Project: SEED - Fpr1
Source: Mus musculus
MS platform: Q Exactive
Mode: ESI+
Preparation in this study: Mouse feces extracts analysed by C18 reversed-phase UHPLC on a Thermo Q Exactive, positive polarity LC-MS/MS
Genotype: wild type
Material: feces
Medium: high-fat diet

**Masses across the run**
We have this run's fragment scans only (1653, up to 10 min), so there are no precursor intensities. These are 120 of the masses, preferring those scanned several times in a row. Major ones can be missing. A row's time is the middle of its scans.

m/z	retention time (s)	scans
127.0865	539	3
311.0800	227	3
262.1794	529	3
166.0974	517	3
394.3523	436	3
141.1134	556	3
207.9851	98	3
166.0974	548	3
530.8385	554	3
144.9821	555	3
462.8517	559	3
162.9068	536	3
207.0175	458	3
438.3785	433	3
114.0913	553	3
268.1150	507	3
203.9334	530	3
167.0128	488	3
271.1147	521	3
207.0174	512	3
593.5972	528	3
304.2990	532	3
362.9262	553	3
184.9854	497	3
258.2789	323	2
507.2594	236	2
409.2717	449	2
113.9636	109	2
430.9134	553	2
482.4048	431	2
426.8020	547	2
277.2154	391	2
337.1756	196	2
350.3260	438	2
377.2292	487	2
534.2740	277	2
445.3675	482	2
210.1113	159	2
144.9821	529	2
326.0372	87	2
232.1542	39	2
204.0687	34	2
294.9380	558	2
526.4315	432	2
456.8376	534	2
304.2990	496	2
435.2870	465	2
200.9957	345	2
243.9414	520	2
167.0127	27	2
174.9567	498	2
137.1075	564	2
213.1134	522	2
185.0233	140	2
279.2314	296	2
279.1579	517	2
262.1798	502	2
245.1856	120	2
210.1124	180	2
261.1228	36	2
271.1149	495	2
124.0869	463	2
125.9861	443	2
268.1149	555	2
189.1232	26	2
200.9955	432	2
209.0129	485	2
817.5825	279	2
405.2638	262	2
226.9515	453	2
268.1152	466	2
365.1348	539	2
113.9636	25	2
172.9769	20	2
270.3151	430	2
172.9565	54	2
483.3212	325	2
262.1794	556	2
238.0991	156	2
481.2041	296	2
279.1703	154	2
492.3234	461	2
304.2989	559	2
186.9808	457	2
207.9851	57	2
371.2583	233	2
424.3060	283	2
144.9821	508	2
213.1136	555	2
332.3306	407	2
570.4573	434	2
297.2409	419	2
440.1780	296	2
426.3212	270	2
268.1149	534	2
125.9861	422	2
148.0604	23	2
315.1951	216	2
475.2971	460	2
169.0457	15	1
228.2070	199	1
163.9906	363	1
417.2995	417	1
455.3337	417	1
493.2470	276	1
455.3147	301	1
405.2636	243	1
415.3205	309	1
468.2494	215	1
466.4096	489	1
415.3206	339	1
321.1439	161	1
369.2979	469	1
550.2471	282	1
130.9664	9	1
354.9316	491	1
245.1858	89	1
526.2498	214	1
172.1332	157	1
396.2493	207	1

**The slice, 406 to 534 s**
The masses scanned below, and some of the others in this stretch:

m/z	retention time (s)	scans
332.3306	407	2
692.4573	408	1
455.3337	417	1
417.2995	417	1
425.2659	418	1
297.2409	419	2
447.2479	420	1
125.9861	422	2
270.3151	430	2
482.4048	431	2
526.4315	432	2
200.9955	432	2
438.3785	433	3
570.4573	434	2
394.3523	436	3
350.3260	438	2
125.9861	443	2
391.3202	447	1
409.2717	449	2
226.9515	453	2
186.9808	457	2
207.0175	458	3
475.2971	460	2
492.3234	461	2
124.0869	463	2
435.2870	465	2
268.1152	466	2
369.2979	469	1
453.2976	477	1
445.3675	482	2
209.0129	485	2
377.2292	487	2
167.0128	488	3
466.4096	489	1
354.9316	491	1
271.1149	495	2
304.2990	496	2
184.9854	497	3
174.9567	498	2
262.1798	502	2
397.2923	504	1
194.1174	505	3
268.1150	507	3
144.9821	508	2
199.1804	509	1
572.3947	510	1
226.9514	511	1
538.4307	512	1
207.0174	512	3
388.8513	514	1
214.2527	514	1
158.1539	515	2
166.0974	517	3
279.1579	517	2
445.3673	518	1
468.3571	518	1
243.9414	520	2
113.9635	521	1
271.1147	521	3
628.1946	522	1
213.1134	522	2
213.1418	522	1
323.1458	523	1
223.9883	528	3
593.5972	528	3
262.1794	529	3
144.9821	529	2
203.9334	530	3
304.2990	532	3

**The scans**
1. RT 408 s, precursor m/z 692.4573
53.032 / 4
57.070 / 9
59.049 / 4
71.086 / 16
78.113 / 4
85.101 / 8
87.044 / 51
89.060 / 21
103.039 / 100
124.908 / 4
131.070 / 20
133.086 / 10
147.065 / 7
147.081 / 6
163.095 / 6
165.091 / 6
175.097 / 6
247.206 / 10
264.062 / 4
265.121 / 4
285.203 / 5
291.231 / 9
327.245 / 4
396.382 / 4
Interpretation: Tentatively CCCCCCCCCc1ccc(OCCOCCOCCOCCOCCOCCOCCOCCOCCOCC(=O)O)cc1 or a related isomer (C35H62O12, [M+NH4]+).
Candidates for C35H62O12 [M+NH4]+, with the chance of each:
CCCCCCCCCc1ccc(OCCOCCOCCOCCOCCOCCOCCOCCOCCOCC(=O)O)cc1: 0.42
CCC(C)CCC(CC)c1ccc(OCCOCCOCCOCCOCCOCCOCCOCCOCCOCC(=O)O)cc1: 0.06
something else: 0.52
Assigned peaks:
57.070 = C4H9+
71.086 = C5H11+
85.101 = C6H13+
87.044 = C4H7O2+
89.060 = C4H9O2+
103.039 = C4H7O3+
131.070 = C6H11O3+
133.086 = C6H13O3+
147.065 = C6H11O4+
147.081 = C10H11O+
165.091 = C10H13O2+
175.097 = C8H15O4+
247.206 = C17H27O+
291.231 = C19H31O2+
396.382 = C25H50NO2+

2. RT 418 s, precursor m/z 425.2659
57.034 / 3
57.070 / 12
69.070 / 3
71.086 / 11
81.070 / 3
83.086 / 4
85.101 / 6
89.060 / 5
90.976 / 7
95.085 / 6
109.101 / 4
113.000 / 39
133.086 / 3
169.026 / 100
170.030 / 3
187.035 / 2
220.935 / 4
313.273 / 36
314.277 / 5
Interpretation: Tentatively CCCCCCCCCCCCCCCC(=O)OCC(O)COP(=O)(O)OC or a related isomer (C20H41O7P, [M+H]+). Class: Glycerophospholipids.
Assigned peaks:
57.070 = C4H9+
71.086 = C5H11+
85.101 = C6H13+
89.060 = C4H9O2+
95.085 = C7H11+
109.101 = C8H13+
113.000 = CH6O4P+
169.026 = C4H10O5P+
313.273 = C19H37O3+

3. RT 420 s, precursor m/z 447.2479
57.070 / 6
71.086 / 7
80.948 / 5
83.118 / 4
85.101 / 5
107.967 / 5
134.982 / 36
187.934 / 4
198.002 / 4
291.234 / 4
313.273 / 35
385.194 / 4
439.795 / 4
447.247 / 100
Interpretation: Comes out with scan 2, and the two masses fit one molecule, C20H41O7P, as [M+H]+ there and [M+Na]+ here. Tentatively CCCCCCCCCCCCCCCC(=O)OCC(O)COP(=O)(O)OC or a related isomer (C20H41O7P, [M+Na]+). Class: Glycerophospholipids. This scan alone may not settle the call.
Assigned peaks:
57.070 = C4H9+
71.086 = C5H11+
85.101 = C6H13+
134.982 = CH5NaO4P+
313.273 = C19H37O3+
447.247 = C20H41NaO7P+ (precursor)

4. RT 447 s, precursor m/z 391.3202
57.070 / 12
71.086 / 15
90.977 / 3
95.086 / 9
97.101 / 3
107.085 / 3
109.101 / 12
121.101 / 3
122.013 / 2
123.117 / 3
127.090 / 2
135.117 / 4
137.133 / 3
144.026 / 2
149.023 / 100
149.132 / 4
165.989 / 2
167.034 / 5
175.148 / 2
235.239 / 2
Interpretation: Composition C25H43O3+; not identified further. This scan alone may not settle the call.

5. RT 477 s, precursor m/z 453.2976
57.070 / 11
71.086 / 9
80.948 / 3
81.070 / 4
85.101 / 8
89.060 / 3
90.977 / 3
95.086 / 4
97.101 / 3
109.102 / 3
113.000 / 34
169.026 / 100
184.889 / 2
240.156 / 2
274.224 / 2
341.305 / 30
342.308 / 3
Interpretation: Tentatively CCCCCCCCCCCCCCCCCC(=O)OCC(O)COP(=O)(O)OC or a related isomer (C22H45O7P, [M+H]+). Class: Glycerophospholipids.
Assigned peaks:
57.070 = C4H9+
71.086 = C5H11+
85.101 = C6H13+
95.086 = C7H11+
113.000 = CH6O4P+
169.026 = C4H10O5P+
341.305 = C21H41O3+

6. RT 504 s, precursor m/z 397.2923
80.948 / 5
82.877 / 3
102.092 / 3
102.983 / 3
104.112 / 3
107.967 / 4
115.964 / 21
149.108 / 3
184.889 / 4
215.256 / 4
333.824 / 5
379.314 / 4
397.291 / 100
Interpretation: Best ion formula, uncertain: C21H42NaO5+. This ion alone may not settle the call.

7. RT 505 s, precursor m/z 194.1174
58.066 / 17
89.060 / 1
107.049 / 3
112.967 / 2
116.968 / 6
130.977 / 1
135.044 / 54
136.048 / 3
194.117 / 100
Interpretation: [M]+ of C11H16NO2; best candidate, uncertain: (4-carboxyphenyl)methyl-trimethylazanium, C[N+](C)(C)Cc1ccc(C(=O)O)cc1.
Candidates for C11H16NO2 [M]+, with the chance of each:
(4-carboxyphenyl)methyl-trimethylazanium, C[N+](C)(C)Cc1ccc(C(=O)O)cc1: 0.57
(3-carboxyphenyl)methyl-trimethylazanium, C[N+](C)(C)Cc1cccc(C(=O)O)c1: 0.06
something else: 0.37
Assigned peaks:
58.066 = C3H8N+
107.049 = C7H7O+
135.044 = C8H7O2+
194.117 = C11H16NO2+ (precursor)

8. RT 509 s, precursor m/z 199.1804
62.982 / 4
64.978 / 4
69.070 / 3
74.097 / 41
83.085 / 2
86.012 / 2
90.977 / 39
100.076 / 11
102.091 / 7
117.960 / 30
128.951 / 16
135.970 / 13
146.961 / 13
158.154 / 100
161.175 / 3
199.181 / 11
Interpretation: Best ion formula, uncertain: C11H23N2O+.
Assigned peaks:
74.097 = C4H12N+
100.076 = C5H10NO+
102.091 = C5H12NO+
158.154 = C9H20NO+
199.181 = C11H23N2O+ (precursor)

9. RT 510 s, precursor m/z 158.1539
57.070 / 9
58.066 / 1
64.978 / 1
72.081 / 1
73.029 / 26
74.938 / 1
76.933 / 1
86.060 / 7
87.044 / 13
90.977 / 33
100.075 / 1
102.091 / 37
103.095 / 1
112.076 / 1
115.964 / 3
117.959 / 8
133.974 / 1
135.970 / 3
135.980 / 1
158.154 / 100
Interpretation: Best ion formula, uncertain: C9H20NO+.

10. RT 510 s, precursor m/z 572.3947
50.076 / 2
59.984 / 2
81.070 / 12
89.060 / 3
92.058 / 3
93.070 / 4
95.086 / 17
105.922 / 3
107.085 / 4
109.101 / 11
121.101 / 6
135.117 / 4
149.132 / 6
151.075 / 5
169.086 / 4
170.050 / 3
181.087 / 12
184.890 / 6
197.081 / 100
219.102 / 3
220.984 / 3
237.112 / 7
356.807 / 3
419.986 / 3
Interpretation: C34H54NO6+; most likely C34H50O6 as [M+NH4]+. No structure assigned.
Assigned peaks:
81.070 = C6H9+
95.086 = C7H11+
107.085 = C8H11+
109.101 = C8H13+
121.101 = C9H13+
135.117 = C10H15+
149.132 = C11H17+
151.075 = C9H11O2+
181.087 = C10H13O3+
197.081 = C10H13O4+
237.112 = C13H17O4+

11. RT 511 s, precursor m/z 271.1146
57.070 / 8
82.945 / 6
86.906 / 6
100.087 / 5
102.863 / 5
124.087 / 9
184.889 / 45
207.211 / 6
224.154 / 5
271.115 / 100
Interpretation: Small ions: 124.087 C6H10N3+, 100.087 C4H10N3+, 57.070 C4H9+.

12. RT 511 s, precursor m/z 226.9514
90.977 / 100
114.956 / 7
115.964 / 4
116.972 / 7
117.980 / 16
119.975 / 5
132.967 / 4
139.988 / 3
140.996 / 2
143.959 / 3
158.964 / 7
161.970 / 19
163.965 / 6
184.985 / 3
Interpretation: Reads as salt cluster ion.

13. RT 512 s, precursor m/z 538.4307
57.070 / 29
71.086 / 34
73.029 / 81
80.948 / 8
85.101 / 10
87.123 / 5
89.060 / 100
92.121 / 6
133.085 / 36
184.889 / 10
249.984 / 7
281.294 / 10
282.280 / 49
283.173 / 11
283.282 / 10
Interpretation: Best ion formula, uncertain: C28H60NO8+.
Assigned peaks:
57.070 = C4H9+
71.086 = C5H11+
73.029 = C3H5O2+
85.101 = C6H13+
282.280 = C18H36NO+

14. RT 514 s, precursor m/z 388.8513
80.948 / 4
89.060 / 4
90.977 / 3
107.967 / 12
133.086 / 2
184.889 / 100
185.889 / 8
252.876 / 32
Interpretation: Reads as inorganic or metal-containing ion.

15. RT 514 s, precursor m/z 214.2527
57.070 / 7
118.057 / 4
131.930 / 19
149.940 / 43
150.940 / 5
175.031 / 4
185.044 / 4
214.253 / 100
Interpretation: Best ion formula, uncertain: C14H32N+.

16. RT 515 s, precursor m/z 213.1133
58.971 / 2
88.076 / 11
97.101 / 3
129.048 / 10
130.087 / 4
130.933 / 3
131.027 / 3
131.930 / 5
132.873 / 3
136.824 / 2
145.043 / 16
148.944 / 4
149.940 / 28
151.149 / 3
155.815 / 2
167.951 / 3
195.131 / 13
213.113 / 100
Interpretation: Reads as inorganic or metal-containing ion. This scan alone may not settle the call.

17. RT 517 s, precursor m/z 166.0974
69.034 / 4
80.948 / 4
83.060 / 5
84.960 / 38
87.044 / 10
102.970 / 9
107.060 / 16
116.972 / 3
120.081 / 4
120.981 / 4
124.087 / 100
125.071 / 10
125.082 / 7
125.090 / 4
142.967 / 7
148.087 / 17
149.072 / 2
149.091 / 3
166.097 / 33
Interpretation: C8H12N3O+; most likely C8H11N3O as [M+H]+. No structure assigned.
Assigned peaks:
83.060 = C4H7N2+
107.060 = C6H7N2+
124.087 = C6H10N3+
125.071 = C6H9N2O+
148.087 = C8H10N3+
166.097 = C8H12N3O+ (precursor)

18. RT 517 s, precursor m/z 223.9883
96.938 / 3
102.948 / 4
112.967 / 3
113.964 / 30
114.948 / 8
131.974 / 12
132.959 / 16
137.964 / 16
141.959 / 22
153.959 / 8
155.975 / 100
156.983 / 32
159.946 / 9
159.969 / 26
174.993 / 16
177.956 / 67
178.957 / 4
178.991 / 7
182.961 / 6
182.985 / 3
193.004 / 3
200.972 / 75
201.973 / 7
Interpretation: Reads as inorganic or metal-containing ion.

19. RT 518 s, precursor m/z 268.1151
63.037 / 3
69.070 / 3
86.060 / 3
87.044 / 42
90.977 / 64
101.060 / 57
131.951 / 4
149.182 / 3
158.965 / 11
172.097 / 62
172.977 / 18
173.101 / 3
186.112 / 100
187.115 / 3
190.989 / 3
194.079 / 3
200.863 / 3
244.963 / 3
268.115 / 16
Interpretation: C11H19NNaO5+; most likely C11H19NO5 as [M+Na]+. No structure assigned. This ion alone may not settle the call.
Assigned peaks:
87.044 = C4H7O2+
101.060 = C5H9O2+
172.097 = C8H14NO3+
186.112 = C9H16NO3+
268.115 = C11H19NNaO5+ (precursor)

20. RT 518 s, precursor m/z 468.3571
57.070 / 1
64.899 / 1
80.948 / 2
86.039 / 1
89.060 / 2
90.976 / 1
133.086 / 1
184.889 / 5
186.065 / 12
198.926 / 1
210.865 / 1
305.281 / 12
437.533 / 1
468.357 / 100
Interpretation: Small ions: 133.086 C6H13O3+, 89.060 C4H9O2+, 57.070 C4H9+. Possible markers: 89.060 (polyethylene glycol unit).

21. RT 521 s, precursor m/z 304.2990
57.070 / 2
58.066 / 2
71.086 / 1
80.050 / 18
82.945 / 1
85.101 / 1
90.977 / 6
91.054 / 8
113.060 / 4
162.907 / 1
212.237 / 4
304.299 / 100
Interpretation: Tentatively Benzododecinium, CCCCCCCCCCCC[N+](C)(C)Cc1ccccc1 or a related isomer (C21H38N, [M]+).
Assigned peaks:
57.070 = C4H9+
58.066 = C3H8N+
71.086 = C5H11+
80.050 = C5H6N+
85.101 = C6H13+
91.054 = C7H7+
212.237 = C14H30N+
304.299 = C21H38N+ (precursor)

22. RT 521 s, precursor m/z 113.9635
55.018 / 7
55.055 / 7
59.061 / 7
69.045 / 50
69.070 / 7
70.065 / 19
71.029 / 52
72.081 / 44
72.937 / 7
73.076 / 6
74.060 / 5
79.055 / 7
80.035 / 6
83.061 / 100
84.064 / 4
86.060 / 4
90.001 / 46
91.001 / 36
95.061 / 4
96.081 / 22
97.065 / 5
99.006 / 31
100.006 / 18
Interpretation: Likely iron adduct ion: FeC2H4NO+. This scan alone may not settle the call.

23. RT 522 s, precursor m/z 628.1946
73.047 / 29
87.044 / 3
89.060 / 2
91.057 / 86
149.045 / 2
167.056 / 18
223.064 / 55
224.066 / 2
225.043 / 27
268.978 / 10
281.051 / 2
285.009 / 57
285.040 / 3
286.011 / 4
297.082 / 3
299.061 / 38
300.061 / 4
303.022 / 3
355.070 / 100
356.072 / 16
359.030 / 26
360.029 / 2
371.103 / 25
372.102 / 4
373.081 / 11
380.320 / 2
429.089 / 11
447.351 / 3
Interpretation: Reads as siloxane background ion.

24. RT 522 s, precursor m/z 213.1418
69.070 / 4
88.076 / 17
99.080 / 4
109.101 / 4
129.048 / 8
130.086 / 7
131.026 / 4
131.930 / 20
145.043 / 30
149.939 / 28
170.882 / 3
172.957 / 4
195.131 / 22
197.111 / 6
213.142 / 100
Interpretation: Losses from the precursor: H2O to 195.131. Small ions: 109.101 C8H13+, 69.070 C5H9+.

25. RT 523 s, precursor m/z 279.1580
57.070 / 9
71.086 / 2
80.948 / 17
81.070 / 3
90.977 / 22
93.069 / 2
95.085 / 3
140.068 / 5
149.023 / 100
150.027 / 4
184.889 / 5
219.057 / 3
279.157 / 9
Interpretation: C16H23O4+; most likely C16H22O4 as [M+H]+. No structure assigned. Class: Benzene and substituted derivatives. This scan alone may not settle the call.
Candidates for C16H22O4 [M+H]+, with the chance of each:
Dibutyl phthalate, CCCCOC(=O)c1ccccc1C(=O)OCCCC: 0.23
O=C1CCC2(CC1)OOC1(O2)C2CC3CC(C2)CC1C3: 0.06
Diisobutyl phthalate, CC(C)COC(=O)c1ccccc1C(=O)OCC(C)C: 0.05
something else: 0.66
Assigned peaks:
57.070 = C4H9+
149.023 = C8H5O3+
279.157 = C16H23O4+ (precursor)

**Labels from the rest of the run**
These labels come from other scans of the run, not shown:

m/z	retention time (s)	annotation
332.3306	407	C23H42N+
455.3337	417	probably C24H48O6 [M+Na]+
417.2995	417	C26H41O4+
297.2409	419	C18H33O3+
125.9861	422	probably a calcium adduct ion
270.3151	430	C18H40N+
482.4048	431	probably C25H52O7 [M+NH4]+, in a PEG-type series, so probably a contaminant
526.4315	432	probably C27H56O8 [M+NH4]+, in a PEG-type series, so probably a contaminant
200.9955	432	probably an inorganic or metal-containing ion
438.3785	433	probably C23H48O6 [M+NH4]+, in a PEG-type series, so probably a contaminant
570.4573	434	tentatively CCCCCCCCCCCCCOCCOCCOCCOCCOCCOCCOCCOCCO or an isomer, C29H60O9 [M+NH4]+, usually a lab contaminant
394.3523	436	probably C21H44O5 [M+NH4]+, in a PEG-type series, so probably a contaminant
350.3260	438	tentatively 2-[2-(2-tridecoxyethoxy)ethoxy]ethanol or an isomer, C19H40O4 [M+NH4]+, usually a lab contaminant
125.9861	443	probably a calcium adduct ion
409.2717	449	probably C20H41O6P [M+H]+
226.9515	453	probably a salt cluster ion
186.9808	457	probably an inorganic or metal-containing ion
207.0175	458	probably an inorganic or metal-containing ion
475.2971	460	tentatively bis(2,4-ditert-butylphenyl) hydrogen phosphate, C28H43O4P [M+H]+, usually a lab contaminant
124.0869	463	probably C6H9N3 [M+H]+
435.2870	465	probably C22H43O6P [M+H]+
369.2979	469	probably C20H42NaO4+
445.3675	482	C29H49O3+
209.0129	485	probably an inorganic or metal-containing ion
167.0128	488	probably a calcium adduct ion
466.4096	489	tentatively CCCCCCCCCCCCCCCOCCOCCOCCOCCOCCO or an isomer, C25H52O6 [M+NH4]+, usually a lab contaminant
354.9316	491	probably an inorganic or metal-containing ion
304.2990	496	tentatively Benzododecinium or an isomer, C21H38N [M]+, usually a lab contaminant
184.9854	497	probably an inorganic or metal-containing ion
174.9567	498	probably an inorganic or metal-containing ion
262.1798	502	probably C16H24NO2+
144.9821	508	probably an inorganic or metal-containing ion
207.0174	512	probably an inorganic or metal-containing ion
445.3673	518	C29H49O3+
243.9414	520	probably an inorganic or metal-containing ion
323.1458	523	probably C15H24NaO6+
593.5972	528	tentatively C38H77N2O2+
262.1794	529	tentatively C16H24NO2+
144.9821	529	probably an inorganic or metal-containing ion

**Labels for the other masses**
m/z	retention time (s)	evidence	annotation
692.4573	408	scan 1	tentatively CCCCCCCCCc1ccc(OCCOCCOCCOCCOCCOCCOCCOCCOCCOCC(=O)O)cc1 or an isomer, C35H62O12 [M+NH4]+, usually a lab contaminant
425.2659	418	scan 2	tentatively CCCCCCCCCCCCCCCC(=O)OCC(O)COP(=O)(O)OC or an isomer, C20H41O7P [M+H]+
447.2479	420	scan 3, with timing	probably [M+Na]+ of the molecule that gives 425.2659 (tentatively CCCCCCCCCCCCCCCC(=O)OCC(O)COP(=O)(O)OC or an isomer)
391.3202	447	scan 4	probably C25H43O3+
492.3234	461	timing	probably [M+NH4]+ of the molecule that gives 475.2971 (C28H43O4P), usually a lab contaminant
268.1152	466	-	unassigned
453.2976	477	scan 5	tentatively CCCCCCCCCCCCCCCCCC(=O)OCC(O)COP(=O)(O)OC or an isomer, C22H45O7P [M+H]+
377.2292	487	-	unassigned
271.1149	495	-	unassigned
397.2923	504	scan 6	tentatively C21H42NaO5+
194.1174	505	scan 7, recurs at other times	tentatively (4-carboxyphenyl)methyl-trimethylazanium, C11H16NO2 [M]+, usually a lab contaminant (perhaps background, or a peak's tail)
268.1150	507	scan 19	probably C11H19NO5 [M+Na]+
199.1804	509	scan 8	tentatively C11H23N2O+
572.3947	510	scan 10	probably C34H50O6 [M+NH4]+
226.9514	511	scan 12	probably a salt cluster ion
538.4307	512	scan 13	tentatively C28H60NO8+
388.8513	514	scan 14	probably an inorganic or metal-containing ion
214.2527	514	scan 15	tentatively C14H32N+
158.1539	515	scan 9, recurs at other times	tentatively C9H20NO+ (perhaps background, or a peak's tail)
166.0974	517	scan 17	probably C8H11N3O [M+H]+
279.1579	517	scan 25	probably C16H22O4 [M+H]+
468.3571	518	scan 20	unassigned
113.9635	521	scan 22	probably an iron adduct ion
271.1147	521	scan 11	unassigned
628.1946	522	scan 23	probably a siloxane background ion
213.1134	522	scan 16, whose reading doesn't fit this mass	unassigned
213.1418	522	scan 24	unassigned
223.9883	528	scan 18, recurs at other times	probably an inorganic or metal-containing ion (perhaps background, or a peak's tail)
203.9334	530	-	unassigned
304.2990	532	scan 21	tentatively Benzododecinium or an isomer, C21H38N [M]+, usually a lab contaminant

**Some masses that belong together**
- At 418 s, 2 masses probably come from one molecule, tentatively CCCCCCCCCCCCCCCC(=O)OCC(O)COP(=O)(O)OC or an isomer (C20H41O7P): 425.2659 [M+H]+ and 447.2479 [M+Na]+.
- At 460 s, 2 masses probably come from one molecule, tentatively bis(2,4-ditert-butylphenyl) hydrogen phosphate (C28H43O4P), usually a lab contaminant: 475.2971 [M+H]+ and 492.3234 [M+NH4]+.